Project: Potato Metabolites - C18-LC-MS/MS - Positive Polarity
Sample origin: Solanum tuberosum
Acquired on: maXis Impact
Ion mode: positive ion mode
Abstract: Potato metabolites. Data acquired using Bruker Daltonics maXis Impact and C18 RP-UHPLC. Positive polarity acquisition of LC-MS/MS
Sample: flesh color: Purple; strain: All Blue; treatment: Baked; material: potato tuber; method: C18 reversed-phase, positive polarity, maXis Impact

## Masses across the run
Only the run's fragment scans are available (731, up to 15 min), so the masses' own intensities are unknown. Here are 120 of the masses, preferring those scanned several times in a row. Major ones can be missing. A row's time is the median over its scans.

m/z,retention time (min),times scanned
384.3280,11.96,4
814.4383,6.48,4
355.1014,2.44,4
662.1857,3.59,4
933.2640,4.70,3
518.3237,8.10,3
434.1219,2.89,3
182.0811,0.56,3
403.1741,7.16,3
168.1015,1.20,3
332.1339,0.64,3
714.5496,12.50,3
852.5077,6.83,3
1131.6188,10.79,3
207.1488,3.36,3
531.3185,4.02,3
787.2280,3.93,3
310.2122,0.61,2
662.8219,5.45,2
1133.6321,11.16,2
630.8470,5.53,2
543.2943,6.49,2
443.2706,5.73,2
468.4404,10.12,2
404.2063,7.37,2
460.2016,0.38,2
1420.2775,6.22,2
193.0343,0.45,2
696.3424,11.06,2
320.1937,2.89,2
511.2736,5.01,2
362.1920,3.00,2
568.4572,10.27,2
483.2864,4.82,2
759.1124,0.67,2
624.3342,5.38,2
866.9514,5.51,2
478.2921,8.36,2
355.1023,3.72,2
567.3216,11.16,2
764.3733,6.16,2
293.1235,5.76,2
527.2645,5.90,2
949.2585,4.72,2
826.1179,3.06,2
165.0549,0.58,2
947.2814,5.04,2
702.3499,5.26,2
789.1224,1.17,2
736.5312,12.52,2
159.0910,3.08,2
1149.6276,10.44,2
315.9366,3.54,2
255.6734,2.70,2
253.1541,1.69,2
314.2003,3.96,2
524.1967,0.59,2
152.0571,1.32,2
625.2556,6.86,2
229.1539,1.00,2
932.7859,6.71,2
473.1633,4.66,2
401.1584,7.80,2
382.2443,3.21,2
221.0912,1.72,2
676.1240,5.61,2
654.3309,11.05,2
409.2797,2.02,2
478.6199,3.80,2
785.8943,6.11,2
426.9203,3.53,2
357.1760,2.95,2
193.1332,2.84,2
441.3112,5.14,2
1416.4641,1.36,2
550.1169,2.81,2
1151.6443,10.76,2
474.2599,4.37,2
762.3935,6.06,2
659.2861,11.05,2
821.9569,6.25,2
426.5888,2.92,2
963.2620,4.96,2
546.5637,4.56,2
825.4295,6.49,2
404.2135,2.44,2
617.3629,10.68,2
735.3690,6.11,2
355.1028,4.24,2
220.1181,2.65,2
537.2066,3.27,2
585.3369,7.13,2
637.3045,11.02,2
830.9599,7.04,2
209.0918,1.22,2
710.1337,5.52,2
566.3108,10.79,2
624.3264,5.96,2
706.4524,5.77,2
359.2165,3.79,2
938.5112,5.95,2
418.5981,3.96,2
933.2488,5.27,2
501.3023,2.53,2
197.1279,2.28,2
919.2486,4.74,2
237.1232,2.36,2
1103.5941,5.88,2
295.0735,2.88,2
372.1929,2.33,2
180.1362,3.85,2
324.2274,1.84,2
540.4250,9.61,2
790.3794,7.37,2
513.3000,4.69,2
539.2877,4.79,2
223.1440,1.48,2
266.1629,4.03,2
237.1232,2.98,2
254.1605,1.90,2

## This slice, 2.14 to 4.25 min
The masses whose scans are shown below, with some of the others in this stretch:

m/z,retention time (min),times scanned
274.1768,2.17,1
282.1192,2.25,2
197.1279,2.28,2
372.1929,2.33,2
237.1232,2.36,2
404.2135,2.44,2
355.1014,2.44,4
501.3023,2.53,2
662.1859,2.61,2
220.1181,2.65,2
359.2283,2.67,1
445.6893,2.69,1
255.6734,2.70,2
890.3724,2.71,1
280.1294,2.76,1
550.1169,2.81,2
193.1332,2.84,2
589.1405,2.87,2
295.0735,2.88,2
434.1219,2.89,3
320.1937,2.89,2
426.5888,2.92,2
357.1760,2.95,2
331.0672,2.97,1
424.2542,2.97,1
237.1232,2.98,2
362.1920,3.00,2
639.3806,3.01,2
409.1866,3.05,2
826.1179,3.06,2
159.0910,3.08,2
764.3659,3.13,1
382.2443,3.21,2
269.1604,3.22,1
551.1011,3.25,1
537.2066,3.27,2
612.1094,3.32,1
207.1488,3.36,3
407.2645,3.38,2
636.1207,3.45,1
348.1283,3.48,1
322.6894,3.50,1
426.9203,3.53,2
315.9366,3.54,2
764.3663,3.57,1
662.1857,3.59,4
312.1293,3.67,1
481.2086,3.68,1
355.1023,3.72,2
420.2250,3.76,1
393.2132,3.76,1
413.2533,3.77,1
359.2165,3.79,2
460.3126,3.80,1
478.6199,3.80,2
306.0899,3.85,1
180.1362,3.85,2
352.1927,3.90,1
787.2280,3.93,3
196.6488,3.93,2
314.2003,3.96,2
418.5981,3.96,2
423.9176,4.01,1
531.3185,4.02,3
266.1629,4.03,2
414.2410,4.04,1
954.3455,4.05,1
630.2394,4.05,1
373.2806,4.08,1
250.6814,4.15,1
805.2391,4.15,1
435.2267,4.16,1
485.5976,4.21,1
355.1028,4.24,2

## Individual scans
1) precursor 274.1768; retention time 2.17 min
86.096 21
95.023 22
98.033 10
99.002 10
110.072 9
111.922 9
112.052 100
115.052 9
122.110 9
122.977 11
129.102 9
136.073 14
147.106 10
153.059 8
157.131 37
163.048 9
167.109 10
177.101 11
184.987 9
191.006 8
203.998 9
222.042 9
By mass alone: 98.033 C3H4N3O+, 86.096 C5H12N+.

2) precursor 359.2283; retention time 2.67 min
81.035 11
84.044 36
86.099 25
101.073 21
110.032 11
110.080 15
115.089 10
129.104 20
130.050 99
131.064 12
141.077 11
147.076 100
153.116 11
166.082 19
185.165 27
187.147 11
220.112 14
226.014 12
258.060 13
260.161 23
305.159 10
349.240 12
Likely formula C16H30N4O5 ([M+H]+, ion C16H31N4O5+). Confidence 0.89. Class: Polypeptides. This scan alone may not settle the call.
Structure candidates for C16H30N4O5 [M+H]+, most likely first:
- Val-Leu-Gln, CC(C)CC(NC(=O)C(N)C(C)C)C(=O)NC(CCC(N)=O)C(=O)O, p=0.24
- Val-Ile-Gln, CCC(C)C(NC(=O)C(N)C(C)C)C(=O)NC(CCC(N)=O)C(=O)O, p=0.09
- not listed, p=0.67

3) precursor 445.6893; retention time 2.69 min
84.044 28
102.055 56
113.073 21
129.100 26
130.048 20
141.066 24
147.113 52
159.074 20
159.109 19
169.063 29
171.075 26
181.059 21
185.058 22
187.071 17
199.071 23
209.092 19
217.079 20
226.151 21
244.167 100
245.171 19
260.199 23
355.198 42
By mass alone: 102.055 C4H8NO2+, 84.044 C4H6NO+.

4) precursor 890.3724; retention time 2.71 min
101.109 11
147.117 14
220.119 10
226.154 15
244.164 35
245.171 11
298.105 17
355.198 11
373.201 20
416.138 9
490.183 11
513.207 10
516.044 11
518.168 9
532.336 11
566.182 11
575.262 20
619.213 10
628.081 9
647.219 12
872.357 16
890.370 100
Neutral losses: H2O to 872.357. By mass alone: 147.117 C11H15+, 101.109 C5H13N2+.

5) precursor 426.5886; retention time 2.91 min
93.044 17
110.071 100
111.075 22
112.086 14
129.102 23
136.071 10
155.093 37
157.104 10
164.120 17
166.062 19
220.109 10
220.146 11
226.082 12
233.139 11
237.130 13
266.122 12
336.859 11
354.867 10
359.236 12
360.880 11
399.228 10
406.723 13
No annotation.

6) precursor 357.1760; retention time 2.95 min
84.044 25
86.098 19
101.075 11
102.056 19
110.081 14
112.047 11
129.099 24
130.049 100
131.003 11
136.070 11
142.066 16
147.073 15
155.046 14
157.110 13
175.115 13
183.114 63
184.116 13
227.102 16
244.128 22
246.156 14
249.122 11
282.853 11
By mass alone: 102.056 C4H8NO2+.

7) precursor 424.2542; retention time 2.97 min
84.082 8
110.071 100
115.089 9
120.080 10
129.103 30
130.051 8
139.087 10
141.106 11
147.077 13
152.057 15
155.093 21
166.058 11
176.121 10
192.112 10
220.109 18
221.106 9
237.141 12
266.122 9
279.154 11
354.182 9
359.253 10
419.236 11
By mass alone: 84.082 C5H10N+.

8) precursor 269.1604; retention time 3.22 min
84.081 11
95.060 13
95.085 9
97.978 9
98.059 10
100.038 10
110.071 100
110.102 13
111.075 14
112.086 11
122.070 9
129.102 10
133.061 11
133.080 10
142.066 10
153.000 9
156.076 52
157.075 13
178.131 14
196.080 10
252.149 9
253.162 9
Assigned ions: 157.075 C10H9N2+, 156.076 C6H10N3O2+, 110.071 C5H8N3+, 95.060 C5H7N2+. Likely formula C12H20N4O3 ([M+H]+, ion C12H21N4O3+). Confidence 0.77.
Structure candidates for C12H20N4O3 [M+H]+, most likely first:
- 2-(6-aminohexanoylamino)-3-(1H-imidazol-5-yl)propanoic acid, NCCCCCC(=O)NC(Cc1cnc[nH]1)C(=O)O, p=0.14
- not listed, p=0.86

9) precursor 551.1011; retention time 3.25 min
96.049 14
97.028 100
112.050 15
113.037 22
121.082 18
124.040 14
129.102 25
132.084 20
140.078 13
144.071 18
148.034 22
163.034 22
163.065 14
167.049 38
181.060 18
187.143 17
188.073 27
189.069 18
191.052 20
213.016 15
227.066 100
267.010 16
Best ion formula, uncertain: C18H24N4O14P+. Confidence 0.56.

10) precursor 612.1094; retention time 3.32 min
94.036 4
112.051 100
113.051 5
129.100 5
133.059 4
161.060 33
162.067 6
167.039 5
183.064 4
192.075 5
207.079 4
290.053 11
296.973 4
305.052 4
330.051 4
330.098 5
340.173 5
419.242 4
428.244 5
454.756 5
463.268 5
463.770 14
Best ion formula, uncertain: C19H28N5O14P2+. Confidence 0.64. Class: Pyrimidine nucleotides.
Structure candidates for C19H27N5O14P2 [M+H]+, most likely first:
- Cc1cn(C2CC(O)C(COP(=O)(O)OC3CC(n4ccc(N)nc4=O)OC3COP(=O)(O)O)O2)c(=O)[nH]c1=O, p=0.09
- Cc1cn(C2CC(O)C(C(OP(=O)(O)O)C3CC(n4ccc(N)nc4=O)OC3COP(=O)(O)O)O2)c(=O)[nH]c1=O, p=0.05
- Cc1cn(C2CC(OP(=O)(O)OCC3OC(n4ccc(N)nc4=O)CC3O)C(COP(=O)(O)O)O2)c(=O)[nH]c1=O, p=0.04
- Cc1cn(C2CC(O)C(COP(=O)(O)OP(=O)(O)OCC3OC(n4ccc(N)nc4=O)CC3O)O2)c(=O)[nH]c1=O, p=0.04
- Cc1cn(C2CC(OP(=O)(O)OCC3OC(n4ccc(N)nc4=O)CC3OP(=O)(O)O)C(CO)O2)c(=O)[nH]c1=O, p=0.03
- not listed, p=0.75

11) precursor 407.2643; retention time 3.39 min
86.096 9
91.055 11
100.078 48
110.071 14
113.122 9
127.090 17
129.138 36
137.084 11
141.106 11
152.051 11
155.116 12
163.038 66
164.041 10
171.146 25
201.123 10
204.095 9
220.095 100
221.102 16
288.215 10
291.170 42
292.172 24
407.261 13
Likely formula C21H34N4O4 ([M+H]+, ion C21H35N4O4+). This scan alone may not settle the call. Confidence 0.91.

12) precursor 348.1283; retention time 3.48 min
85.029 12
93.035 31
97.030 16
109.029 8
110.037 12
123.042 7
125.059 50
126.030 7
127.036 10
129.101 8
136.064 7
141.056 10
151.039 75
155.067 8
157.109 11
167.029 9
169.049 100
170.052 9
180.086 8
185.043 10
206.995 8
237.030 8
Best ion formula, uncertain: C14H22NO9+. Confidence 0.57.
Structure candidates for C14H18O9 [M+NH4]+, most likely first:
- Vanillic acid 4-beta-d-glucoside, COc1cc(C(=O)O)ccc1OC1OC(CO)C(O)C(O)C1O, p=0.05
- COc1cc(C(=O)OC2C(O)C(O)C(O)C(O)C2O)ccc1O, p=0.03
- Cc1c(O)cc(C(=O)OC2OC(CO)C(O)C(O)C2O)cc1O, p=0.03
- not listed, p=0.89

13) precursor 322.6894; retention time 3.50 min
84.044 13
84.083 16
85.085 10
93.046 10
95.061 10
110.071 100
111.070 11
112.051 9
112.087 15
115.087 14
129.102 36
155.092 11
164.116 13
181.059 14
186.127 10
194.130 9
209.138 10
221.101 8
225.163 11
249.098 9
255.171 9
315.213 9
By mass alone: 115.087 C5H11N2O+, 95.061 C5H7N2+.

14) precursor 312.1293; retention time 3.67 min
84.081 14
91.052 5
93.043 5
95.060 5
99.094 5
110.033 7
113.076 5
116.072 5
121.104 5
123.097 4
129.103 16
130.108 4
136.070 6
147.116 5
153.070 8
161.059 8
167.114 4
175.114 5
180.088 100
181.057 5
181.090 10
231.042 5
Neutral losses: C5H8O4 to 180.088. [M+H]+ of C12H17N5O5; best candidate, uncertain: N2,N2-Dimethylguanosine, CN(C)c1nc2c(ncn2C2OC(CO)C(O)C2O)c(=O)[nH]1. Confidence 0.56.
Structure candidates for C12H17N5O5 [M+H]+, most likely first:
- N2,N2-Dimethylguanosine, CN(C)c1nc2c(ncn2C2OC(CO)C(O)C2O)c(=O)[nH]1, p=0.56
- not listed, p=0.44

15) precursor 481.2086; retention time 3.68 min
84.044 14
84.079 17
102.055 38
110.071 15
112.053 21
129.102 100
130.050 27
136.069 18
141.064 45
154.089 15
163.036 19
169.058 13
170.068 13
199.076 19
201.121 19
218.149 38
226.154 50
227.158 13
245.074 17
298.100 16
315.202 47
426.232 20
By mass alone: 102.055 C4H8NO2+, 84.044 C4H6NO+.

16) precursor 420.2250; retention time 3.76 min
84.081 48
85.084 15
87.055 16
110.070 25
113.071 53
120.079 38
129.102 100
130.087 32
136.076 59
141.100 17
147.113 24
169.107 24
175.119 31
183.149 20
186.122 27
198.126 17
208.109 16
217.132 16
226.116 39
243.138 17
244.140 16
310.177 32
By mass alone: 130.087 C6H12NO2+, 113.071 C5H9N2O+, 87.055 C3H7N2O+, 84.081 C5H10N+.

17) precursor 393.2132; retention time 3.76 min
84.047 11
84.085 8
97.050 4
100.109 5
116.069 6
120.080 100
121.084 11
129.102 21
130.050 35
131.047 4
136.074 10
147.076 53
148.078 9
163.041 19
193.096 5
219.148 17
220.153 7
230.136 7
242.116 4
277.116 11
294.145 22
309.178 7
[M+H]+ of C19H28N4O5; a weak lead is Val-Phe-Gln, CC(C)C(N)C(=O)NC(Cc1ccccc1)C(=O)NC(CCC(N)=O)C(=O)O or something close to it. Confidence 0.64.

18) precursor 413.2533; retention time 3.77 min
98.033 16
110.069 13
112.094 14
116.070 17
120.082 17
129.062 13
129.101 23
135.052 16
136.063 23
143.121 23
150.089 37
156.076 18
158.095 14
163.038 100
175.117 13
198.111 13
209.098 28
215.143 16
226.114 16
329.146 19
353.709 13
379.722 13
By mass alone: 116.070 C5H10NO2+, 98.033 C3H4N3O+.

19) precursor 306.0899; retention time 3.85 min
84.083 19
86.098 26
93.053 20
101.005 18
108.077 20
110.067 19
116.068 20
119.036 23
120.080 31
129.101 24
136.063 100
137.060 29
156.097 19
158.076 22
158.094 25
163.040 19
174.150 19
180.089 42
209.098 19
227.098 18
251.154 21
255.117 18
By mass alone: 86.098 C5H12N+. Ranked ion formulas (unconfirmed): C14H16N3O3S+, score 0.45.

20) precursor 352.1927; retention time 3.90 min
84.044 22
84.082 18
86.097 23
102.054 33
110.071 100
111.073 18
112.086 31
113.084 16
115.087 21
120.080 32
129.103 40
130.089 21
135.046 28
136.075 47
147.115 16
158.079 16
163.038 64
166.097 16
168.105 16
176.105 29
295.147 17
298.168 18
By mass alone: 115.087 C5H11N2O+, 102.054 C4H8NO2+, 86.097 C5H12N+, 84.082 C5H10N+.

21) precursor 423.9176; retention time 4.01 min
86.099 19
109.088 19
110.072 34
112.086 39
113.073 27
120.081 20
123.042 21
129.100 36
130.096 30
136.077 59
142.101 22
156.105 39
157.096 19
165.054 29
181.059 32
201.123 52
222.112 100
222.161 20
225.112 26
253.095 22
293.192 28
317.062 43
By mass alone: 130.096 C5H12N3O+.

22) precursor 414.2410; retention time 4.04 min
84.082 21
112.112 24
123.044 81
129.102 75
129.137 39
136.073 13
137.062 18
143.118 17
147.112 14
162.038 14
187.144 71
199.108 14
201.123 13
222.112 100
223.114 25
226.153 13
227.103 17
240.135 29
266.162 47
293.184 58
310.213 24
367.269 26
By mass alone: 129.137 C7H17N2+, 112.112 C7H14N+, 84.082 C5H10N+. Ranked ion formulas (unconfirmed): C20H36N3O4S+, score 0.15.

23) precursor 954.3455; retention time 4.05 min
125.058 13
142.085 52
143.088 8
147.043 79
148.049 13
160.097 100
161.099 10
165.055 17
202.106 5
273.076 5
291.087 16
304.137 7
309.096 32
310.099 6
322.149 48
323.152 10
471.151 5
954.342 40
Fragment formulas: 160.097 C7H14NO3+, 147.043 C9H7O2+, 142.085 C7H12NO2+. Best ion formula, uncertain: C40H60NO25+. Confidence 0.57.

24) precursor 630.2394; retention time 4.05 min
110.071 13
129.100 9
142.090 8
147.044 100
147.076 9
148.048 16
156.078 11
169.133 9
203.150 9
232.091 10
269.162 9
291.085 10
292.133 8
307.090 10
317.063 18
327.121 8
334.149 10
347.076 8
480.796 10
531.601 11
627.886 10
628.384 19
Best ion formula, uncertain: C28H40NO15+. Confidence 0.77.

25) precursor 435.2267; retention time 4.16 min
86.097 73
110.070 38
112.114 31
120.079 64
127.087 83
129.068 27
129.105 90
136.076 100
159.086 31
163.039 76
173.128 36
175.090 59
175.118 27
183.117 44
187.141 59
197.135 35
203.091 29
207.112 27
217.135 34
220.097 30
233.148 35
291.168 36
Likely formula C18H34N4O6S ([M+H]+, ion C18H35N4O6S+). This scan alone may not settle the call. Confidence 0.89.
Structure candidates for C18H34N4O6S [M+H]+, most likely first:
- CSCCC(NC(=O)C(C)N)C(=O)NC(CC(C)C)C(=O)NC(C(=O)O)C(C)O (in silico), p=0.07
- CCC(C)C(NC(=O)C(CCSC)NC(=O)C(C)N)C(=O)NC(C(=O)O)C(C)O (in silico), p=0.03
- not listed, p=0.90

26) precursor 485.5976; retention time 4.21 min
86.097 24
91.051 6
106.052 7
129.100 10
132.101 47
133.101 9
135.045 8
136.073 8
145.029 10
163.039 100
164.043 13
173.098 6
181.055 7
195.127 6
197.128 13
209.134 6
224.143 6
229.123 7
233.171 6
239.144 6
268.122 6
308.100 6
By mass alone: 86.097 C5H12N+.

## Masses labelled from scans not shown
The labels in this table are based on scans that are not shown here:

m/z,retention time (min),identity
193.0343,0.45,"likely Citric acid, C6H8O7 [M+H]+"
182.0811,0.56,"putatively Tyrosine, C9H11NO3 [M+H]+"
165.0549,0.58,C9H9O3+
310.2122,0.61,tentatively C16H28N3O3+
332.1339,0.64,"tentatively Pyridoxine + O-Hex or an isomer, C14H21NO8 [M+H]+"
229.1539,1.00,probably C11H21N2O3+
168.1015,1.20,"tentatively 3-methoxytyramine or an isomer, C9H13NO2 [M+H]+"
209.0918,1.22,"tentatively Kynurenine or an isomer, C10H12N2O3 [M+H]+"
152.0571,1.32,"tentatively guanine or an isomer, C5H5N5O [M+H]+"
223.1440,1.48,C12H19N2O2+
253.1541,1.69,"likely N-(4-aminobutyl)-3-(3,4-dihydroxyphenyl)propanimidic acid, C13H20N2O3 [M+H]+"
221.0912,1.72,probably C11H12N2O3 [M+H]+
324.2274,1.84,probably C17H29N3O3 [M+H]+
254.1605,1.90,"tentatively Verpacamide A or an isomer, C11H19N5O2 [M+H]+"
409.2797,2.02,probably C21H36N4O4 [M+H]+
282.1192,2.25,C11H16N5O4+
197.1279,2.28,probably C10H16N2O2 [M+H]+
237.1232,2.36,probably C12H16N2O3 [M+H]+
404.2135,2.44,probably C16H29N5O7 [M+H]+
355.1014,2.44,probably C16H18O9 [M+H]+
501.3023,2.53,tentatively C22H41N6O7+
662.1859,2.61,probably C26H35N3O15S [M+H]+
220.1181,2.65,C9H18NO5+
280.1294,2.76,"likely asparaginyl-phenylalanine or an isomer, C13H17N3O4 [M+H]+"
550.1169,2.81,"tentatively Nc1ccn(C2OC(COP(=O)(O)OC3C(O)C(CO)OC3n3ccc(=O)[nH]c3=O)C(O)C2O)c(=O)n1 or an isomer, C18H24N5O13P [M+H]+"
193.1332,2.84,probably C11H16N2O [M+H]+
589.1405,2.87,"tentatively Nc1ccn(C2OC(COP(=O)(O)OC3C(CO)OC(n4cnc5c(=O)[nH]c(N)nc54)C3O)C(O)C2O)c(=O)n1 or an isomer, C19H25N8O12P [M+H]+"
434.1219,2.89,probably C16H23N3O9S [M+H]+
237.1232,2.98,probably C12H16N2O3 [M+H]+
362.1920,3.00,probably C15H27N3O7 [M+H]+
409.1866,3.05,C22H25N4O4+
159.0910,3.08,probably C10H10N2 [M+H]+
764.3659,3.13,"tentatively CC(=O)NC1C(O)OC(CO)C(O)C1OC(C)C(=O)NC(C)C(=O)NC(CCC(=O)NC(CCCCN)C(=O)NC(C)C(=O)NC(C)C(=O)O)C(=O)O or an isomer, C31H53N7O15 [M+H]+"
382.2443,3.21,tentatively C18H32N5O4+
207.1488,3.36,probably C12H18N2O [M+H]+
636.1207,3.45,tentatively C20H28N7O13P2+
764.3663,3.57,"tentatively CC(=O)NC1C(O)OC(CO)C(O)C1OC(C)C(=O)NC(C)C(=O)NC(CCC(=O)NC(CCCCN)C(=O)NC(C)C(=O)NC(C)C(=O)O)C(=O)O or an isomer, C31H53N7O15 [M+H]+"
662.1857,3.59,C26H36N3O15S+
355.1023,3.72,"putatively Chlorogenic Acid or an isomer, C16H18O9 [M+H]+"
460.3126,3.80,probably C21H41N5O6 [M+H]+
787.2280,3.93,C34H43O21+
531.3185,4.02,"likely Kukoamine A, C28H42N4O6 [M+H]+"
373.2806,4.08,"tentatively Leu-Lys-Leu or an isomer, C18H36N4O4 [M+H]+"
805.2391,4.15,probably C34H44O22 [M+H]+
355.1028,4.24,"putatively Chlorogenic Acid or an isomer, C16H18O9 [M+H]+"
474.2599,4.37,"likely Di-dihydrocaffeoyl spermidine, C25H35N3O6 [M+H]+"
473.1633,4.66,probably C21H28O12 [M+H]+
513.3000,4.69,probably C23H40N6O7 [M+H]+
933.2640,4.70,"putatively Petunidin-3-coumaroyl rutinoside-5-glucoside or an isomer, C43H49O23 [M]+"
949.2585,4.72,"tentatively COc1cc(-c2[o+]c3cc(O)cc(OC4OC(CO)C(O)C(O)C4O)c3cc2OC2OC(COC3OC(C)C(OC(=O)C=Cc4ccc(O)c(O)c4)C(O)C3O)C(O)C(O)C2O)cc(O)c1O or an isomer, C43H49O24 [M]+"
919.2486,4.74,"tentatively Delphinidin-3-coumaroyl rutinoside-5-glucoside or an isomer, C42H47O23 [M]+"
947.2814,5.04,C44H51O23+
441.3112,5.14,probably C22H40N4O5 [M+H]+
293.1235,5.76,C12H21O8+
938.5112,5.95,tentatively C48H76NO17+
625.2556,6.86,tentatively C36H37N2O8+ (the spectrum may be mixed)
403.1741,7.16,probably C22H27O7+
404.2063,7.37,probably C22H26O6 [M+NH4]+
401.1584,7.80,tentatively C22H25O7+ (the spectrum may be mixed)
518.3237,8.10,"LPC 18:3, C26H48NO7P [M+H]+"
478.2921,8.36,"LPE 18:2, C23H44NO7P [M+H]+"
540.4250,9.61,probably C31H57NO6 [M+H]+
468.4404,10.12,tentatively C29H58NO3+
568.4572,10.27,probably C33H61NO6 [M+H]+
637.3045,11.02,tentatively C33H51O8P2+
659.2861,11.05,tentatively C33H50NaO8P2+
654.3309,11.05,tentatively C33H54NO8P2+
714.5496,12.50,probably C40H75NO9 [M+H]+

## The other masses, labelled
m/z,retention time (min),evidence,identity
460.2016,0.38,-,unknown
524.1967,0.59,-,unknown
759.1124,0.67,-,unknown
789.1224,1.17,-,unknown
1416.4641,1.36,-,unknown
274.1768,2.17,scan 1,unknown
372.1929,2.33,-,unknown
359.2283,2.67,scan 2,probably C16H30N4O5 [M+H]+
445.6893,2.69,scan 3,unknown
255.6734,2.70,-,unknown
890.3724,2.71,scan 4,unknown
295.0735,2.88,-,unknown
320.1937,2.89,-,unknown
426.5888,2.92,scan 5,unknown
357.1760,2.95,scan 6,unknown
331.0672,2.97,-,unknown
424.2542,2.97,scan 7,unknown
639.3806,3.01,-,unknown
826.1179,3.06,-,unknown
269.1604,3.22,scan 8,probably C12H20N4O3 [M+H]+
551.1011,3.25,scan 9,tentatively C18H24N4O14P+
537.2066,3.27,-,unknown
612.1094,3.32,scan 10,tentatively C19H28N5O14P2+
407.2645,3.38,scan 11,probably C21H34N4O4 [M+H]+
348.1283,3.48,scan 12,tentatively C14H22NO9+
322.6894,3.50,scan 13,unknown
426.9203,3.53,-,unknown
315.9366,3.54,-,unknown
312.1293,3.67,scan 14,"tentatively N2,N2-Dimethylguanosine, C12H17N5O5 [M+H]+"
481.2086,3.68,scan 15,unknown
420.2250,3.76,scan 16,unknown
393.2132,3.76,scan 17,"tentatively Val-Phe-Gln or an isomer, C19H28N4O5 [M+H]+"
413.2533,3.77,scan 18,unknown
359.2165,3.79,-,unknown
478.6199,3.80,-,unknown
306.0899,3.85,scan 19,unknown
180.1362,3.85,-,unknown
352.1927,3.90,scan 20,unknown
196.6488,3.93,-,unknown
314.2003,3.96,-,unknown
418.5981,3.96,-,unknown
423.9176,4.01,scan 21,unknown
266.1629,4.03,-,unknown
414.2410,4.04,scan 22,unknown
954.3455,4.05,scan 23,tentatively C40H60NO25+
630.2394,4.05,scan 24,tentatively C28H40NO15+
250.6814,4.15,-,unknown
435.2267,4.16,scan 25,probably C18H34N4O6S [M+H]+
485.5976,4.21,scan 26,unknown
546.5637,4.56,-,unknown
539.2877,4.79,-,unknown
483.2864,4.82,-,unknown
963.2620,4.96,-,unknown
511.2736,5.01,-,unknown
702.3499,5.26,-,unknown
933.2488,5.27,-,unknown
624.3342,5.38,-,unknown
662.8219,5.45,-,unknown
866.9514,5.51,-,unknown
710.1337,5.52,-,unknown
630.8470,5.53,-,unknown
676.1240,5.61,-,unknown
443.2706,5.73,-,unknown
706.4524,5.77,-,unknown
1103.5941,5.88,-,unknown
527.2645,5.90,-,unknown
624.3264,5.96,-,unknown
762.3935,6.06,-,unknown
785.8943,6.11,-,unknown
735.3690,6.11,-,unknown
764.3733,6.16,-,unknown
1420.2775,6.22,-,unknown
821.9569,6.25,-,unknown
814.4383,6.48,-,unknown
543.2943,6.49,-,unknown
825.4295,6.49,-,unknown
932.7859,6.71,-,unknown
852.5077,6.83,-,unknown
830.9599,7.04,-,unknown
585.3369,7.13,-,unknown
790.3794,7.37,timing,probably [2M+NH4]+ of the molecule that gives 404.2063 (C22H26O6)
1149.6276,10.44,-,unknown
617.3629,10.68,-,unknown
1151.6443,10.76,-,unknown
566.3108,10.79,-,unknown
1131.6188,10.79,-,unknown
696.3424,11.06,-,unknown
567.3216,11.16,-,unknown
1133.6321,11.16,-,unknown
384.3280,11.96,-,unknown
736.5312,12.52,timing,probably [M+Na]+ of the molecule that gives 714.5496 (C40H75NO9)

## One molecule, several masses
- At 7.37 min, 2 masses probably come from one molecule, C22H26O6: 404.2063 [M+NH4]+ and 790.3794 [2M+NH4]+.
- At 12.50 min, 2 masses probably come from one molecule, C40H75NO9: 714.5496 [M+H]+ and 736.5312 [M+Na]+.